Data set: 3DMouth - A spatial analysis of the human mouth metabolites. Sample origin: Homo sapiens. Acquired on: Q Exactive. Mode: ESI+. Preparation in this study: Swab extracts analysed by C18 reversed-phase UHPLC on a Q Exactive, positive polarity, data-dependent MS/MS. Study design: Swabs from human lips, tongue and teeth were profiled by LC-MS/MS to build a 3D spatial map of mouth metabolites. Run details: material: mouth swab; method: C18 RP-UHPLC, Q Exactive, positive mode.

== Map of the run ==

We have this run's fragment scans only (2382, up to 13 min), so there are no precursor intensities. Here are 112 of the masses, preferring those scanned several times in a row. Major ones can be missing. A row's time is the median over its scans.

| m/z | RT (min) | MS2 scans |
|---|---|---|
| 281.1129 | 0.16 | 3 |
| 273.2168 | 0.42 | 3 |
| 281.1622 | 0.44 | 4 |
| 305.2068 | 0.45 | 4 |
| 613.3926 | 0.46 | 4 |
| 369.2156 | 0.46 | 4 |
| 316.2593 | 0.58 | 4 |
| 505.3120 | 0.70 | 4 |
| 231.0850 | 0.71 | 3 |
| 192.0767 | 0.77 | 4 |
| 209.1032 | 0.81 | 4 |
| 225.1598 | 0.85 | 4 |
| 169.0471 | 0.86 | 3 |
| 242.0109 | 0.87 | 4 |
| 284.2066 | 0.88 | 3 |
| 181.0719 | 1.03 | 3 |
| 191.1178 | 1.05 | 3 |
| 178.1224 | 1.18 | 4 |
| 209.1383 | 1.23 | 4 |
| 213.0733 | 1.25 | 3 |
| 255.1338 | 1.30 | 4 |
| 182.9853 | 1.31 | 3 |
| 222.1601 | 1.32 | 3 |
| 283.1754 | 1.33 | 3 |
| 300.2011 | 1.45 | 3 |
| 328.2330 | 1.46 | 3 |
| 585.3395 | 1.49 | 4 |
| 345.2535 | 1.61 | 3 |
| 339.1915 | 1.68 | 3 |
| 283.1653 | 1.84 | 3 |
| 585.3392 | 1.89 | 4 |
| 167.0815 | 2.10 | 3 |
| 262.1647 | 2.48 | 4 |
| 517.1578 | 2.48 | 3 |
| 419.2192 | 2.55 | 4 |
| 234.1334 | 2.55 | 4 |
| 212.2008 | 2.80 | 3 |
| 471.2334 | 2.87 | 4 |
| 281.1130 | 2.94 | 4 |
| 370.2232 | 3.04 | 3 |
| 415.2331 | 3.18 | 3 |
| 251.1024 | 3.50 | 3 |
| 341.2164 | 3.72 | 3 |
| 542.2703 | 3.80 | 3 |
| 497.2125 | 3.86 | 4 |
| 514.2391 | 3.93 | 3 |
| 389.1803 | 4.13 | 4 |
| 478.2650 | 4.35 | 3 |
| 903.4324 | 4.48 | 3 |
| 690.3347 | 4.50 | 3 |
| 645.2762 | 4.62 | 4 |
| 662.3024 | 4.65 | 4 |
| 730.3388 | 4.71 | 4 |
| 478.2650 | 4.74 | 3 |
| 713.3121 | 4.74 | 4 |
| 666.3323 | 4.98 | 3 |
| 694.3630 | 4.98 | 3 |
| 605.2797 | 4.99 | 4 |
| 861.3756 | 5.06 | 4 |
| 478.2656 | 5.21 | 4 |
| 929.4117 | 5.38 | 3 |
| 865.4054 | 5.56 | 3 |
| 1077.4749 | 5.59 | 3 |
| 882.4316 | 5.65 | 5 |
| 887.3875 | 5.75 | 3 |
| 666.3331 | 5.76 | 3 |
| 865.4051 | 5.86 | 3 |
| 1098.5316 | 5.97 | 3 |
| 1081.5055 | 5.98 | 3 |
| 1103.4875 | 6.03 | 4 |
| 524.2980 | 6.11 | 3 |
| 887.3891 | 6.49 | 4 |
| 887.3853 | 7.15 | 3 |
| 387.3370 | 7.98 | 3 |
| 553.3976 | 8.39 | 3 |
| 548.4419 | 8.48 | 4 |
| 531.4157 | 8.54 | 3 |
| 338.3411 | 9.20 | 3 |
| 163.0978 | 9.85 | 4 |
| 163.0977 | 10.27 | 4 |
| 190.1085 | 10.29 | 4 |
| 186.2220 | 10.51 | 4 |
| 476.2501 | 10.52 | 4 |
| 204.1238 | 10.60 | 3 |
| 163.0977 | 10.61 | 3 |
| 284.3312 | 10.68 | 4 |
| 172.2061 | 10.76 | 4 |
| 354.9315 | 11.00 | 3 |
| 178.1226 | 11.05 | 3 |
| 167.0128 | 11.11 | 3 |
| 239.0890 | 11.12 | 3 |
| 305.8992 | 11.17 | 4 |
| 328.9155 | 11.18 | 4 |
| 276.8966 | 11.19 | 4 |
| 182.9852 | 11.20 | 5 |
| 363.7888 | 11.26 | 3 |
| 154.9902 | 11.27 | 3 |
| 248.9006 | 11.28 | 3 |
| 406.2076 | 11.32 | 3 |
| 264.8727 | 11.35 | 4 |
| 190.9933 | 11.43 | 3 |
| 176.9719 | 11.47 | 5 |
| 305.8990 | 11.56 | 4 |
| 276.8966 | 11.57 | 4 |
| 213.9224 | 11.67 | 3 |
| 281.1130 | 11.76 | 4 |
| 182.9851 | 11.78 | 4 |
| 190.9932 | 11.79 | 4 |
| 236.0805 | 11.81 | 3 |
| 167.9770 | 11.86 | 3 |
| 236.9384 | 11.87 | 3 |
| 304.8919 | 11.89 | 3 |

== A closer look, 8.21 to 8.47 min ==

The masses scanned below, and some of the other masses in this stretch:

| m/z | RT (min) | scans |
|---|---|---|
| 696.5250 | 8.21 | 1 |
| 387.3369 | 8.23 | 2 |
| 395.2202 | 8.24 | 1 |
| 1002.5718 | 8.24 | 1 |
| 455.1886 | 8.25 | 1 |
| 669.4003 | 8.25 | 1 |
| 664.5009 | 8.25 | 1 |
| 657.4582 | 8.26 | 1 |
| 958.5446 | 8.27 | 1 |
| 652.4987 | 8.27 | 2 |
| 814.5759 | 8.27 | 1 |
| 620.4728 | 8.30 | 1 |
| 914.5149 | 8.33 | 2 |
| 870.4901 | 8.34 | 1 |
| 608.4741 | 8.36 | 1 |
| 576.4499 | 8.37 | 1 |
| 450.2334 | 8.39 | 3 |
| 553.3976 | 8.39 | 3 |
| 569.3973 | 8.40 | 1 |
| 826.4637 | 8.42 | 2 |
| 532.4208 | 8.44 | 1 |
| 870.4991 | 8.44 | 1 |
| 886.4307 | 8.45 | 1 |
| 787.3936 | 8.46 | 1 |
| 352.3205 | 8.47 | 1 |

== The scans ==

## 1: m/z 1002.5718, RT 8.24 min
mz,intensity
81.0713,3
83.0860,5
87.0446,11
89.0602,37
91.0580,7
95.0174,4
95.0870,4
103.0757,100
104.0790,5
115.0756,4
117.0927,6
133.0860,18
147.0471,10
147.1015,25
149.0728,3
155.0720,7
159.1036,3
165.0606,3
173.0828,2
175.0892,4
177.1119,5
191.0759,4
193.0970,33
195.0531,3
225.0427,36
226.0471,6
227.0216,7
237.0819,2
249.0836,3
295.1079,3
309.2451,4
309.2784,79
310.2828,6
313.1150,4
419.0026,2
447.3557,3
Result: Fragments with one fitting formula: 117.0927 C6H13O2+, 89.0602 C4H9O2+, 87.0446 C4H7O2+.

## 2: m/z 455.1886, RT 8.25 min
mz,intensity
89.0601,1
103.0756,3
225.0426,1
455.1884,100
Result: Tentatively 1,4,7,14,17,20-hexaoxacyclohexacosane-8,13,21,26-tetrone, O=C1CCCCC(=O)OCCOCCOC(=O)CCCCC(=O)OCCOCCO1 (C20H32O10, [M+Na]+). Estimated probability 0.61. Class: Carboxylic acids and derivatives. This ion alone may not settle the call.
Peak formulas, by exact mass: m/z 89.0601 C4H9O2+; m/z 103.0756 C5H11O2+; m/z 455.1884 precursor

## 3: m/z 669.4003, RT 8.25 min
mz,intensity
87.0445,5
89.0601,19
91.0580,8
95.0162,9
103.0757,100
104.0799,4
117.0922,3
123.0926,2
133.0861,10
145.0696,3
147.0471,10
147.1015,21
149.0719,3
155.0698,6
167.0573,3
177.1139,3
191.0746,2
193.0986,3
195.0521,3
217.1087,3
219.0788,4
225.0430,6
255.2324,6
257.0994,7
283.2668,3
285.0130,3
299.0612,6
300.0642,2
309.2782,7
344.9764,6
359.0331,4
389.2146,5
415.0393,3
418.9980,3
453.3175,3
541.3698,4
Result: Fragments with one fitting formula: 89.0601 C4H9O2+, 87.0445 C4H7O2+.

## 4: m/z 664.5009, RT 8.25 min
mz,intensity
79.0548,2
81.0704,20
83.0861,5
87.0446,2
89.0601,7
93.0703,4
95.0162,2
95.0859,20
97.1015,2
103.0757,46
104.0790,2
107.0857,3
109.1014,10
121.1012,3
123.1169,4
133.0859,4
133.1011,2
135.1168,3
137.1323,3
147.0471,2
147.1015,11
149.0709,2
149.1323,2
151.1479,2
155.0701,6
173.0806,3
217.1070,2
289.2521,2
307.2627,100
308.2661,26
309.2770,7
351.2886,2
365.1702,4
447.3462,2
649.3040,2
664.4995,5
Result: Best ion formula, uncertain: C35H70NO10+. Estimated probability 0.55.
Structure candidates for C35H66O10 [M+NH4]+, most likely first: 14% CCCCCC=CCC=CCCCCCCCC(=O)OCCOCCOCCOCCOCCOCCOCCOCCOC (in silico); 86% something else
Peak formulas, by exact mass: m/z 81.0704 C6H9+; m/z 83.0861 C6H11+; m/z 95.0859 C7H11+; m/z 103.0757 C5H11O2+; m/z 109.1014 C8H13+; m/z 123.1169 C9H15+; m/z 147.1015 C7H15O3+; m/z 307.2627 C20H35O2+; m/z 309.2770 C20H37O2+; m/z 664.4995 precursor

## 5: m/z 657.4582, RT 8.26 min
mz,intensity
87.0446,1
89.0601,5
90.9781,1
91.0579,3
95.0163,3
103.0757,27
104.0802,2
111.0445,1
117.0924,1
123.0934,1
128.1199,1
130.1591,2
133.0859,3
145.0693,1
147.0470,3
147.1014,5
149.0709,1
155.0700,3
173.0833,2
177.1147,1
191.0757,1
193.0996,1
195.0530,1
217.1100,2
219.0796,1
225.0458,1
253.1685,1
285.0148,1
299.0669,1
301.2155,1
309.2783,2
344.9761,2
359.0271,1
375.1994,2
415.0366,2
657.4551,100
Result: Best ion formula, uncertain: C34H66NaO10+. Estimated probability 0.53.
Structure candidates for C34H66O10 [M+Na]+, most likely first: 14% CCCCCCCCC=CCCCCCCCC(=O)OCCOCCOCCOCCOCCOCCOCCOCCO; 86% something else
Peak formulas, by exact mass: m/z 87.0446 C4H7O2+; m/z 103.0757 C5H11O2+; m/z 111.0445 C6H7O2+; m/z 147.1014 C7H15O3+; m/z 217.1100 C10H17O5+; m/z 657.4551 precursor

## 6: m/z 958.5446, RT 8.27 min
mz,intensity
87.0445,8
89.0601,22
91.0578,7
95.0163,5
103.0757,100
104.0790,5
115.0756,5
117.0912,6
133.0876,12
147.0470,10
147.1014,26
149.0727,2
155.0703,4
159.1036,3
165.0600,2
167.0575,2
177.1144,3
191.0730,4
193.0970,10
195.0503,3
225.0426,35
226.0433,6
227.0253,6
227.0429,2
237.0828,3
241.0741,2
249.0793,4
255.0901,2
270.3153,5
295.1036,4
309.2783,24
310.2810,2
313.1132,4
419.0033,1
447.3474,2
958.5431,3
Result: Fragments with one fitting formula: 89.0601 C4H9O2+, 87.0445 C4H7O2+.

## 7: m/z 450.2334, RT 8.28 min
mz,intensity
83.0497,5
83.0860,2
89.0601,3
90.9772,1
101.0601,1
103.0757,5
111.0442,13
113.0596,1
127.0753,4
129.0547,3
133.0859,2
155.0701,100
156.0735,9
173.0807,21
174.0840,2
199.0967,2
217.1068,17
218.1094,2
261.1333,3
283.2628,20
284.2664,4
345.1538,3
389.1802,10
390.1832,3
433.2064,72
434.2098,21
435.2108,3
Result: [M+NH4]+ of C20H32O10, probably 1,4,7,14,17,20-hexaoxacyclohexacosane-8,13,21,26-tetrone, O=C1CCCCC(=O)OCCOCCOC(=O)CCCCC(=O)OCCOCCO1. Estimated probability 0.74. Class: Carboxylic acids and derivatives.
Structure candidates for C20H32O10 [M+NH4]+, most likely first: 74% 1,4,7,14,17,20-hexaoxacyclohexacosane-8,13,21,26-tetrone, O=C1CCCCC(=O)OCCOCCOC(=O)CCCCC(=O)OCCOCCO1; 26% something else
Peak formulas, by exact mass: m/z 83.0497 C5H7O+; m/z 103.0757 C5H11O2+; m/z 111.0442 C6H7O2+; m/z 173.0807 C8H13O4+; m/z 217.1068 C10H17O5+; m/z 389.1802 C18H29O9+; m/z 433.2064 C20H33O10+

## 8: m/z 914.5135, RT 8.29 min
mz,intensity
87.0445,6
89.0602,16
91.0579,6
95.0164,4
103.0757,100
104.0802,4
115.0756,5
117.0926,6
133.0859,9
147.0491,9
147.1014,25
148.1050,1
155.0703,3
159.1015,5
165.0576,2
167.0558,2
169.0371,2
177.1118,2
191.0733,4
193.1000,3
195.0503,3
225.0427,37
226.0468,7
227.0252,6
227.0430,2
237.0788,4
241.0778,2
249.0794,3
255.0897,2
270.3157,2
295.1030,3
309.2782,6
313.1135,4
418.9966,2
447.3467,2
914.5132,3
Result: Fragments with one fitting formula: 89.0602 C4H9O2+, 87.0445 C4H7O2+.

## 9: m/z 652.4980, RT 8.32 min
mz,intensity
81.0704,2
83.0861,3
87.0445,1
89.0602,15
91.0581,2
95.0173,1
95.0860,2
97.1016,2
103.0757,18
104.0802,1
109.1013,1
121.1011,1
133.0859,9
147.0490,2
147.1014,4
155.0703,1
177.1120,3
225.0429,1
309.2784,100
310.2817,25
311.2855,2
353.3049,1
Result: [M+NH4]+ of C34H66O10; a weak lead is CCCCCCCCC=CCCCCCCCC(=O)OCCOCCOCCOCCOCCOCCOCCOCCO or something close to it. Estimated probability 0.58. Class: Fatty Acyls.
Peak formulas, by exact mass: m/z 103.0757 C5H11O2+; m/z 309.2784 C20H37O2+

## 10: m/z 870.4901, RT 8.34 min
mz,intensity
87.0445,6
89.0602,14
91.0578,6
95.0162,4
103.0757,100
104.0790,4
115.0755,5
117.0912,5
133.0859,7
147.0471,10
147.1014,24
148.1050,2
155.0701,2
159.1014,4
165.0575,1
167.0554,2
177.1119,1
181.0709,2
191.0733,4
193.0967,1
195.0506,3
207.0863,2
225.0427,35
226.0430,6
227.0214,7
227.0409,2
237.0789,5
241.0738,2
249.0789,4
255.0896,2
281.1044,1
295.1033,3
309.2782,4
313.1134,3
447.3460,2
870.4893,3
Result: Fragments with one fitting formula: 89.0602 C4H9O2+, 87.0445 C4H7O2+.

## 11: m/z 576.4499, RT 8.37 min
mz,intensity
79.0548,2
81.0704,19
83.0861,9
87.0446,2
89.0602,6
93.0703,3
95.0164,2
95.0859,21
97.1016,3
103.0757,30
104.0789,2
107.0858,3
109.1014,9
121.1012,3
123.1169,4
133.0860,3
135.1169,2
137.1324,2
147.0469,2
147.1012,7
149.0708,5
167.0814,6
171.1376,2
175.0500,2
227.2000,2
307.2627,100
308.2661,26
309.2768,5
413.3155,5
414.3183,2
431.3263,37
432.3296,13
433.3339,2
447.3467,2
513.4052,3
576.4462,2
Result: Fragments with one fitting formula: 89.0602 C4H9O2+, 83.0861 C6H11+, 81.0704 C6H9+.

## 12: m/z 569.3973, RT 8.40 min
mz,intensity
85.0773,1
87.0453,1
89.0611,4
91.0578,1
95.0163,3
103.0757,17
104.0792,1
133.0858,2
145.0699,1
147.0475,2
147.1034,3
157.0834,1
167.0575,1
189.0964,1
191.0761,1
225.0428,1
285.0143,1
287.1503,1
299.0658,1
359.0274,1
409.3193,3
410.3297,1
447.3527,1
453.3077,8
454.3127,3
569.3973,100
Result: Best ion formula, uncertain: C32H54N2NaO5+. This ion alone may not settle the call. Estimated probability 0.80.
Peak formulas, by exact mass: m/z 103.0757 C5H11O2+; m/z 147.1034 C7H15O3+; m/z 157.0834 C6H14NaO3+; m/z 167.0575 C9H8N2Na+; m/z 453.3077 C26H42N2NaO3+; m/z 569.3973 precursor

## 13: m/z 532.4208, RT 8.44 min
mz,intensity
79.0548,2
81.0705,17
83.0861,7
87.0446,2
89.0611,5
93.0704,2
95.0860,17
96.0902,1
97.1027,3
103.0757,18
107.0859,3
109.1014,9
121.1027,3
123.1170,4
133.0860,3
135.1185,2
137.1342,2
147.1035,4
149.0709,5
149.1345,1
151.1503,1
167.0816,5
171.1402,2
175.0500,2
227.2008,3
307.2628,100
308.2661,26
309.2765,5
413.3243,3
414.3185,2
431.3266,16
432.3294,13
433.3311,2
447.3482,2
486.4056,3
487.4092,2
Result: Ion C29H58NO7+, likely [M+NH4]+ of C29H54O7; structure open.

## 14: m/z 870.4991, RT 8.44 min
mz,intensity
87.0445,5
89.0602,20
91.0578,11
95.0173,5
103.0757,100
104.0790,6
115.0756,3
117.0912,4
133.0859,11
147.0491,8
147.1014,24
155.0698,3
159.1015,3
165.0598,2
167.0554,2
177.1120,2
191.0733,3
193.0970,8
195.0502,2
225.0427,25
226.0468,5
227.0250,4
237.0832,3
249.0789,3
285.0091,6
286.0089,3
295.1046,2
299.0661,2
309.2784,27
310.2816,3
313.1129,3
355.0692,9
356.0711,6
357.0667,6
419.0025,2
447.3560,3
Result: Fragments with one fitting formula: 89.0602 C4H9O2+, 87.0445 C4H7O2+.

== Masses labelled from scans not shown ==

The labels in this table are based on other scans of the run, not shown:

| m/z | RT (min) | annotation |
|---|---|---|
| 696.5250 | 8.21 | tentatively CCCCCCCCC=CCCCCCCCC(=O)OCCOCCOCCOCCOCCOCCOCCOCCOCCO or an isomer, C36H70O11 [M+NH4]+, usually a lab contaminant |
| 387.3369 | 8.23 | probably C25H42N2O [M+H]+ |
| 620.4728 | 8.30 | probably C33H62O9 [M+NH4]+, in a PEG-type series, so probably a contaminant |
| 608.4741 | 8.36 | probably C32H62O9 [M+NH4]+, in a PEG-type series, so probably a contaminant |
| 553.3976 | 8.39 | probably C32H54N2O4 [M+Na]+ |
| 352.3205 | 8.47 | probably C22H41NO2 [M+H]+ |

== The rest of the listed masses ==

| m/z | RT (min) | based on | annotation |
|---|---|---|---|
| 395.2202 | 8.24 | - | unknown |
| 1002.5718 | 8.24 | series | likely a PEG-type polymer or detergent, in a series 44.026 Da apart in neutral mass |
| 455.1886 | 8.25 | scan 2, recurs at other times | tentatively 1,4,7,14,17,20-hexaoxacyclohexacosane-8,13,21,26-tetrone, C20H32O10 [M+Na]+, usually a lab contaminant (perhaps background, or a peak's tail) |
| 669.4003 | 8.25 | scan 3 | unknown |
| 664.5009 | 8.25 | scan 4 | tentatively C35H70NO10+, in a PEG-type series, so probably a contaminant |
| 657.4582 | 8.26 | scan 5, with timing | probably [M+Na]+ of the molecule that gives 652.4987 (C34H66O10), usually a lab contaminant |
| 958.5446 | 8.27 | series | likely a PEG-type polymer or detergent, in a series 44.026 Da apart in neutral mass |
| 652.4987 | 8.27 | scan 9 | tentatively CCCCCCCCC=CCCCCCCCC(=O)OCCOCCOCCOCCOCCOCCOCCOCCO or an isomer, C34H66O10 [M+NH4]+, usually a lab contaminant |
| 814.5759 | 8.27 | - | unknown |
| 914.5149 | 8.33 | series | likely a PEG-type polymer or detergent, in a series 44.026 Da apart in neutral mass |
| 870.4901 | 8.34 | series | likely a PEG-type polymer or detergent, in a series 44.026 Da apart in neutral mass |
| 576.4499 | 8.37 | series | likely a PEG-type polymer or detergent, in a series 44.026 Da apart in neutral mass |
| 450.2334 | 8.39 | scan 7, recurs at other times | likely 1,4,7,14,17,20-hexaoxacyclohexacosane-8,13,21,26-tetrone, C20H32O10 [M+NH4]+, usually a lab contaminant (perhaps background, or a peak's tail) |
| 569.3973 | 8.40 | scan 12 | tentatively C32H54N2NaO5+ |
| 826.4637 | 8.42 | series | likely a PEG-type polymer or detergent, in a series 44.026 Da apart in neutral mass |
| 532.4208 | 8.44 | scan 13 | probably C29H54O7 [M+NH4]+, in a PEG-type series, so probably a contaminant |
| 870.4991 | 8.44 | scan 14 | unknown |
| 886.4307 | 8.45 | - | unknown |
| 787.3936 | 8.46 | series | likely a PEG-type polymer or detergent, in a series 44.026 Da apart in neutral mass |

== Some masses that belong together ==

- At 8.27 min, 2 masses probably come from one molecule, tentatively CCCCCCCCC=CCCCCCCCC(=O)OCCOCCOCCOCCOCCOCCOCCOCCO or an isomer (C34H66O10), usually a lab contaminant: 652.4987 [M+NH4]+ and 657.4582 [M+Na]+.